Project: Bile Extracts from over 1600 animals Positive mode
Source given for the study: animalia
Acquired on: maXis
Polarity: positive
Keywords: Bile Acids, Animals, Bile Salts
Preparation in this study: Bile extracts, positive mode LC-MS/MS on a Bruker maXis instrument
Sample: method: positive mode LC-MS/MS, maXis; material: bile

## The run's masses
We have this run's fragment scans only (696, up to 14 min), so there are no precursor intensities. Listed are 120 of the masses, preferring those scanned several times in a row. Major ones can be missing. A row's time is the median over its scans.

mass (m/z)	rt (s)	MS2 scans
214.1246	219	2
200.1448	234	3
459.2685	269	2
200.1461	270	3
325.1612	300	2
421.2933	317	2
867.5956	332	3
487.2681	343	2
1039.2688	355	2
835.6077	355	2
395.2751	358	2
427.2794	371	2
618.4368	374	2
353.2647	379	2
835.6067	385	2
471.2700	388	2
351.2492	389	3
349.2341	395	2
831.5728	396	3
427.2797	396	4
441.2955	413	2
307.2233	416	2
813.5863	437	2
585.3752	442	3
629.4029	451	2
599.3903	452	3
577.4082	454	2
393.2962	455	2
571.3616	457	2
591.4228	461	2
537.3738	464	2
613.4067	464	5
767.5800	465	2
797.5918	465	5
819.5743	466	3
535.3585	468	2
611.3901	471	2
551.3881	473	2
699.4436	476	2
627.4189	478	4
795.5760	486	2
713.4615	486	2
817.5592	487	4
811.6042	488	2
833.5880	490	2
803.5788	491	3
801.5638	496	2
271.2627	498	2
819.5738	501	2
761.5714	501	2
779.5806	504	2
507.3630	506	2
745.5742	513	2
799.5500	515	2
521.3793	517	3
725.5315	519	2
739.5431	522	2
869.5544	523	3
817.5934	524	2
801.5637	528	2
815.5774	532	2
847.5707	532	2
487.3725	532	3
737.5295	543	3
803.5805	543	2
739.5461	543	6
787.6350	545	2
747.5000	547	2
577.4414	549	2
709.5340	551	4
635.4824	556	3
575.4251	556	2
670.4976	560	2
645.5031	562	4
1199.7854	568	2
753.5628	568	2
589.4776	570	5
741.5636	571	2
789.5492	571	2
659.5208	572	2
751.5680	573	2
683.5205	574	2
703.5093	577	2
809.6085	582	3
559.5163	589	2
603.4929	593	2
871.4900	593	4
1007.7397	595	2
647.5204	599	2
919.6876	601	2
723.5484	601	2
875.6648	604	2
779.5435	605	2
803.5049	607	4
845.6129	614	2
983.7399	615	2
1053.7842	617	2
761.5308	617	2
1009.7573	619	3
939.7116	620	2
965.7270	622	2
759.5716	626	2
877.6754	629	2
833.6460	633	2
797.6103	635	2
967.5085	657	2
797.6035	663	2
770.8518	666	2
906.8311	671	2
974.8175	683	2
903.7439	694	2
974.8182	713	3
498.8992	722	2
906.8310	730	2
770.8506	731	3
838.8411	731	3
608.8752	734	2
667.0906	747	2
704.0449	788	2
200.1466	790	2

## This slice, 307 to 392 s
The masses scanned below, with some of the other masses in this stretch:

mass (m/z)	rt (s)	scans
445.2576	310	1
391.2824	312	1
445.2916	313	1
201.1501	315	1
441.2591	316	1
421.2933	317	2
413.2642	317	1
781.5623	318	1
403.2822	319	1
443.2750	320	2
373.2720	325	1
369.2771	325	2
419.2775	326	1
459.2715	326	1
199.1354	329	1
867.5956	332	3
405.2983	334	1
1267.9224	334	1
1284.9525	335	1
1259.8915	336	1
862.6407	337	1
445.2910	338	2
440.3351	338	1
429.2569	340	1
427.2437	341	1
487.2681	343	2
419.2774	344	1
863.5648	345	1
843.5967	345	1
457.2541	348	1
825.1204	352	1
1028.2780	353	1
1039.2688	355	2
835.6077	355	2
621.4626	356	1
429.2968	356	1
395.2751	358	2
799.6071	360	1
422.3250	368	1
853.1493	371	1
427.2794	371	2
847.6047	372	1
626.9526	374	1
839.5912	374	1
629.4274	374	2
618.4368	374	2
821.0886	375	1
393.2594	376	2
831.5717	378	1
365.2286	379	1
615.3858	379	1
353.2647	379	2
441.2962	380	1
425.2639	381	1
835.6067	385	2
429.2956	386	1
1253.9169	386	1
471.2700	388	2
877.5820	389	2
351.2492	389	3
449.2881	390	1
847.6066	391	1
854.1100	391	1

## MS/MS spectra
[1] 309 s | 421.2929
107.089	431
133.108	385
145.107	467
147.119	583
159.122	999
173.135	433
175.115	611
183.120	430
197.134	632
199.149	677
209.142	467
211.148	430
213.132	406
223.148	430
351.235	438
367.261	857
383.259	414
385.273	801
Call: Ion formula probably C25H41O5+. Some main peaks are unassigned, so the spectrum may be mixed.

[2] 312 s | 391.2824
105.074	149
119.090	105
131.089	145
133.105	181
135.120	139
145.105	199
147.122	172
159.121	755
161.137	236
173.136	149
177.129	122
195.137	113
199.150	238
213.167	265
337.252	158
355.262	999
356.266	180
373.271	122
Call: Composition C24H39O4+; not identified further. A better scan would help confirm this. Some main peaks are unassigned, so the spectrum may be mixed.

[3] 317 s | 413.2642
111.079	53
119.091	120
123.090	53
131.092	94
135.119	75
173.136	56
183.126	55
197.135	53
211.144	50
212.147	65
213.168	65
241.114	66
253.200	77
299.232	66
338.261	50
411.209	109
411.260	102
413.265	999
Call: Composition C24H38NaO4+; not identified further. A better scan would help confirm this.

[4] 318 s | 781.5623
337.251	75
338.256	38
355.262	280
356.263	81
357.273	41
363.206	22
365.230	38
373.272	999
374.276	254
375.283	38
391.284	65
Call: Composition C48H77O8+; not identified further. A better scan would help confirm this. (p = 0.98).
Peak assignments:
337.251: C24H33O+
355.262: C24H35O2+
373.272: C24H37O3+
391.284: C24H39O4+

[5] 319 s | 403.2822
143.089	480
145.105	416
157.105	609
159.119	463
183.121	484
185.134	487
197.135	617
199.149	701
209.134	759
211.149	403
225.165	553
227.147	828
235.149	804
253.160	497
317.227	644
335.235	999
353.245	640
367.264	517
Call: Ion formula probably C25H39O4+. A better scan would help confirm this. Some main peaks are unassigned, so the spectrum may be mixed.

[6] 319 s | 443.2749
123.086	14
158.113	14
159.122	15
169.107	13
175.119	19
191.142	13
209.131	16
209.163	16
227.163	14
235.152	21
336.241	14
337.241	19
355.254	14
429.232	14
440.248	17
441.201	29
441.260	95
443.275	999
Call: Composition C25H40NaO5+; not identified further. Another ion of the same compound would help confirm this.

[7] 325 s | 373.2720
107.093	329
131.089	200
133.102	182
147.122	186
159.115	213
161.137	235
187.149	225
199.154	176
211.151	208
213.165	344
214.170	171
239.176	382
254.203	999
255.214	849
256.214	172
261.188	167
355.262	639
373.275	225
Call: Composition C24H37O3+; not identified further. Some main peaks are unassigned, so the spectrum may be mixed.

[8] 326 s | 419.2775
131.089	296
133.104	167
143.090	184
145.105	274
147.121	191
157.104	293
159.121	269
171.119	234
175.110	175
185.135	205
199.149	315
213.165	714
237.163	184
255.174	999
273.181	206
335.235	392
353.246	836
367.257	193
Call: Composition C25H39O5+; not identified further. (p = 0.96).
Peak assignments:
175.110: C12H15O+
199.149: C15H19+
213.165: C16H21+
255.174: C18H23O+
335.235: C24H31O+
353.246: C24H33O2+

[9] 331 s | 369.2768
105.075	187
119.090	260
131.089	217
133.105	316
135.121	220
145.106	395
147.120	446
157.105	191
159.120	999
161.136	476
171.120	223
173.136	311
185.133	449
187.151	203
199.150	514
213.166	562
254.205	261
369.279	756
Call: Ion formula probably C25H37O2+. Another ion of the same compound would help confirm this. Some main peaks are unassigned, so the spectrum may be mixed.

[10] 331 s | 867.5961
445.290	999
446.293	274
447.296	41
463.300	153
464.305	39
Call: Composition C50H84NaO10+; not identified further. (p = 1.00) Class: Steroids and steroid derivatives.

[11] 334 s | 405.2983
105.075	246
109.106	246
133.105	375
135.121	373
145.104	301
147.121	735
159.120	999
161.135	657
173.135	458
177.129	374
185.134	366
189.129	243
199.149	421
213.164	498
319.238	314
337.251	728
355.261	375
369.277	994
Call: Composition C25H41O4+; not identified further. A better scan would help confirm this. Some main peaks are unassigned, so the spectrum may be mixed.

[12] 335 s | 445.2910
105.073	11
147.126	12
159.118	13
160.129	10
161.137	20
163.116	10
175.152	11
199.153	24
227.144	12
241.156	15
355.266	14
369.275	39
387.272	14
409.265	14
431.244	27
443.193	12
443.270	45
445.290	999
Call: Ion formula probably C25H42NaO5+. A better scan would help confirm this.

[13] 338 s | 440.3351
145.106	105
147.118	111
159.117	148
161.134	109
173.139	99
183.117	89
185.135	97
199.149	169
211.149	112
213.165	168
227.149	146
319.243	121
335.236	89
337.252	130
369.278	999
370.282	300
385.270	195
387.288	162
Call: [M+NH4]+ of C25H42O5; probably Cholic Acid, Methyl Ester, COC(=O)CCC(C)C1CCC2C3C(O)CC4CC(O)CCC4(C)C3CC(O)C12C or a near isomer. (p = 0.82).
Peak assignments:
147.118: C11H15+
159.117: C12H15+
183.117: C14H15+
199.149: C15H19+
211.149: C16H19+
213.165: C16H21+
337.252: C24H33O+
369.278: C25H37O2+
387.288: C25H39O3+ (loss of 2 H2O + NH3)
Chance of each structure for C25H42O5 [M+NH4]+:
Cholic Acid, Methyl Ester, COC(=O)CCC(C)C1CCC2C3C(O)CC4CC(O)CCC4(C)C3CC(O)C12C 0.08
COC(=O)CCC(C)C1CC(O)C2C3C(O)CC4CC(O)CCC4(C)C3CCC12C 0.06
not listed 0.86

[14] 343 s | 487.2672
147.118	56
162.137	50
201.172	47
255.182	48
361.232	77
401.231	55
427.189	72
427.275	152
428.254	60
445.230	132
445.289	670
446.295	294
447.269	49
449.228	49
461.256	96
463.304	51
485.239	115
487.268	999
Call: Ion formula probably C26H40NaO7+. Another ion of the same compound would help confirm this. Some main peaks are unassigned, so the spectrum may be mixed.

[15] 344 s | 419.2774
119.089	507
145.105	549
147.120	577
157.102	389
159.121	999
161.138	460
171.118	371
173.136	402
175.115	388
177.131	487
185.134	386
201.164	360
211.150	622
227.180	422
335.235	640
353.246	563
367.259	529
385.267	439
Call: Composition C25H39O5+; not identified further. Some main peaks are unassigned, so the spectrum may be mixed.

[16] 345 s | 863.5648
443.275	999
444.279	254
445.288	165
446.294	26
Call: Ion formula probably C50H80NaO10+. Another ion of the same compound would help confirm this. (p = 0.70)

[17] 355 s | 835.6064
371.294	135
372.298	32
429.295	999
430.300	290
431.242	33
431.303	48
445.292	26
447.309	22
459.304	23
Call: Ion formula probably C50H84NaO8+. (p = 0.69) Class: Steroids and steroid derivatives.

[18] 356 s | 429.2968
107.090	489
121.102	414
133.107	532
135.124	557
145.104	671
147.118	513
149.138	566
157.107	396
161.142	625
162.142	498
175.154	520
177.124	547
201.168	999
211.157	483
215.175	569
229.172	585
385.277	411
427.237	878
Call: Ion formula probably C27H41O4+. A better scan would help confirm this. Some main peaks are unassigned, so the spectrum may be mixed.

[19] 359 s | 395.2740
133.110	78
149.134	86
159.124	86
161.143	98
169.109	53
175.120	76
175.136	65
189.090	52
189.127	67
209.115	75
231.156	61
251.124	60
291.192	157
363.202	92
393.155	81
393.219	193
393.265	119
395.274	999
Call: Unknown.

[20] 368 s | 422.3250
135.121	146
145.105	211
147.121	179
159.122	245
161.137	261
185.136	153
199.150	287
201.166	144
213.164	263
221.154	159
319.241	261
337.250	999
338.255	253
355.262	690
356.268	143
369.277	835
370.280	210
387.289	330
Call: Likely formula C25H40O4 ([M+NH4]+, ion C25H44NO4+). (p = 0.87). Class: Steroids and steroid derivatives.
Peak assignments:
213.164: C16H21+
221.154: C14H21O2+
319.241: C24H31+
337.250: C24H33O+
355.262: C24H35O2+
369.277: C25H37O2+ (loss of 2 H2O + NH3)
387.289: C25H39O3+ (loss of H2O + NH3)
Chance of each structure for C25H40O4 [M+NH4]+:
7b-Hydroxy-3-oxo-5b-cholan-24-oate, COC(=O)CCC(C)C1CCC2C3C(O)CC4CC(=O)CCC4(C)C3CCC12C 0.21
COC(=O)CCC(C)C1CCC2C3CCC4CC(O)CCC4(C)C34OC4CC12C 0.06
COC(=O)CCC(C)C1CCC2C3CCC4CC(O)CCC4(C)C3C3OC3C12C 0.05
COC(=O)CCC(C)C1CCC2C3CC(=O)C4CC(O)CCC4(C)C3CCC12C 0.03
not listed 0.65

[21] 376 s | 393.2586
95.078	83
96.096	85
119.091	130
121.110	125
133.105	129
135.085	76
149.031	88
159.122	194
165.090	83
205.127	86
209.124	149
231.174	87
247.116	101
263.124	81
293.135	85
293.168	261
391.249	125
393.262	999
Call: By mass alone: 159.122 C6H15N4O+.

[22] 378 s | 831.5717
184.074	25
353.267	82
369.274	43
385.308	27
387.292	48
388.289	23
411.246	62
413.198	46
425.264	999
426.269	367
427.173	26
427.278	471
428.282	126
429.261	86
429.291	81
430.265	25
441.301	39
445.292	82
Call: Likely formula C25H40O4 ([2M+Na]+, ion C50H80NaO8+). (p = 0.79). Class: Steroids and steroid derivatives. Another ion of the same compound would help confirm this.
Peak assignments:
369.274: C23H38NaO2+
387.292: C25H39O3+
411.246: C24H36NaO4+
413.198: C24H29O6+
427.278: C25H40NaO4+

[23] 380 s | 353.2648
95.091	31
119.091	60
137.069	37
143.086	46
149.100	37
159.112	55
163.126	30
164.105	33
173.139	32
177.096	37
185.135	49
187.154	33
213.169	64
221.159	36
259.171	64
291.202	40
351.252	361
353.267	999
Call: Ion formula probably C21H37O4+. A better scan would help confirm this.

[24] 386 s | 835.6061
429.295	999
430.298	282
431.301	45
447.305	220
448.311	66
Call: Ion formula probably C50H84NaO8+. (p = 0.69) Class: Steroids and steroid derivatives.

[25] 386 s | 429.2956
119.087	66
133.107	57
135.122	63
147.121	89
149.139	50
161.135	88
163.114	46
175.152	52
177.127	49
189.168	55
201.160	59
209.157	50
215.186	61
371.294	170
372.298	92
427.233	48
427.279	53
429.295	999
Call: Ion formula probably C25H42NaO4+.

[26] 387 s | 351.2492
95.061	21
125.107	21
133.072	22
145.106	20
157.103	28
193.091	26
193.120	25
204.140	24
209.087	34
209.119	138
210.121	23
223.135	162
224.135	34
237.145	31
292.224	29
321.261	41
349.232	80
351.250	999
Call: Ion formula probably C21H35O4+. Another ion of the same compound would help confirm this.

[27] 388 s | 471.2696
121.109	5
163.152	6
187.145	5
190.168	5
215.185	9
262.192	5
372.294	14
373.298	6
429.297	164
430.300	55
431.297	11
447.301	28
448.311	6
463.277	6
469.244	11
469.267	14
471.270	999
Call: Ion formula probably C26H40NaO6+. Another ion of the same compound would help confirm this.

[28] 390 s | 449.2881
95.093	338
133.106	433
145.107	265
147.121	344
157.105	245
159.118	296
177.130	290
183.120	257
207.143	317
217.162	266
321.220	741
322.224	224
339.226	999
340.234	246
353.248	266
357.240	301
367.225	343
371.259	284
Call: Ion formula probably C26H41O6+. Another ion of the same compound would help confirm this. Some main peaks are unassigned, so the spectrum may be mixed.

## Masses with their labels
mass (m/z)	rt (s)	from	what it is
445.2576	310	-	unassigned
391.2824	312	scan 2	probably C24H39O4+ (the spectrum may be mixed)
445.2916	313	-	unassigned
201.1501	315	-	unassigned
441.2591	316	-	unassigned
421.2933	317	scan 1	tentatively C25H41O5+ (the spectrum may be mixed)
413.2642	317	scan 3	probably C24H38NaO4+
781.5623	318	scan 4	probably C48H77O8+
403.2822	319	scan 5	tentatively C25H39O4+ (the spectrum may be mixed)
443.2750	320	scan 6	probably C25H40NaO5+
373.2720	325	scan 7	probably C24H37O3+ (the spectrum may be mixed)
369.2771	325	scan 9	tentatively C25H37O2+ (the spectrum may be mixed)
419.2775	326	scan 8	C25H39O5+
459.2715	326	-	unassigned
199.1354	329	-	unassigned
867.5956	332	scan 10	C50H84NaO10+
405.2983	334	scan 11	probably C25H41O4+ (the spectrum may be mixed)
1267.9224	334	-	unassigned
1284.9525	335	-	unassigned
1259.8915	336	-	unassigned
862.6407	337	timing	probably [2M+NH4]+ of the molecule that gives 440.3351 (likely Cholic Acid, Methyl Ester or an isomer)
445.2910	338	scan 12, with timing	probably [M+Na]+ of the molecule that gives 440.3351 (likely Cholic Acid, Methyl Ester or an isomer)
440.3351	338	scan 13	likely Cholic Acid, Methyl Ester or an isomer, C25H42O5 [M+NH4]+
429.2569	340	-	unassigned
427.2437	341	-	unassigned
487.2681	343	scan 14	tentatively C26H40NaO7+ (the spectrum may be mixed)
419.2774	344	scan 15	probably C25H39O5+ (the spectrum may be mixed)
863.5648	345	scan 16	tentatively C50H80NaO10+
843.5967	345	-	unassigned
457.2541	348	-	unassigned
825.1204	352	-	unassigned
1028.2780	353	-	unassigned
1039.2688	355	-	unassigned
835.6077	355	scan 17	tentatively C50H84NaO8+
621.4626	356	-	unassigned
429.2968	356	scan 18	tentatively C27H41O4+ (the spectrum may be mixed)
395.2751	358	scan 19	unassigned
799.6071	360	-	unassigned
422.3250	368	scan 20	probably C25H40O4 [M+NH4]+
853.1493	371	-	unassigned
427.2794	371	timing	probably [M+Na]+ of the molecule that gives 422.3250 (C25H40O4)
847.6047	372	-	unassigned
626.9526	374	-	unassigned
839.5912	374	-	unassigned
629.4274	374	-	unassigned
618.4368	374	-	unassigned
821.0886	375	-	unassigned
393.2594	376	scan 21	unassigned
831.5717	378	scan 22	probably C25H40O4 [2M+Na]+
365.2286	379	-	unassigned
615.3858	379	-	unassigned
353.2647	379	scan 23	tentatively C21H37O4+
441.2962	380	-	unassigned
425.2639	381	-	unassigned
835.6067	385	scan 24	tentatively C50H84NaO8+
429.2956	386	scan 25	tentatively C25H42NaO4+
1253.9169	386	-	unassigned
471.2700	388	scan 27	tentatively C26H40NaO6+
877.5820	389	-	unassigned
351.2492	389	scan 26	tentatively C21H35O4+
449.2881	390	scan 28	tentatively C26H41O6+ (the spectrum may be mixed)
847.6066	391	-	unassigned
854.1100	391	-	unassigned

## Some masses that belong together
- At 338 s, 3 masses probably come from one molecule, likely Cholic Acid, Methyl Ester or an isomer (C25H42O5): 440.3351 [M+NH4]+, 445.2910 [M+Na]+ and 862.6407 [2M+NH4]+.
- At 368 s, 2 masses probably come from one molecule, C25H40O4: 422.3250 [M+NH4]+ and 427.2794 [M+Na]+.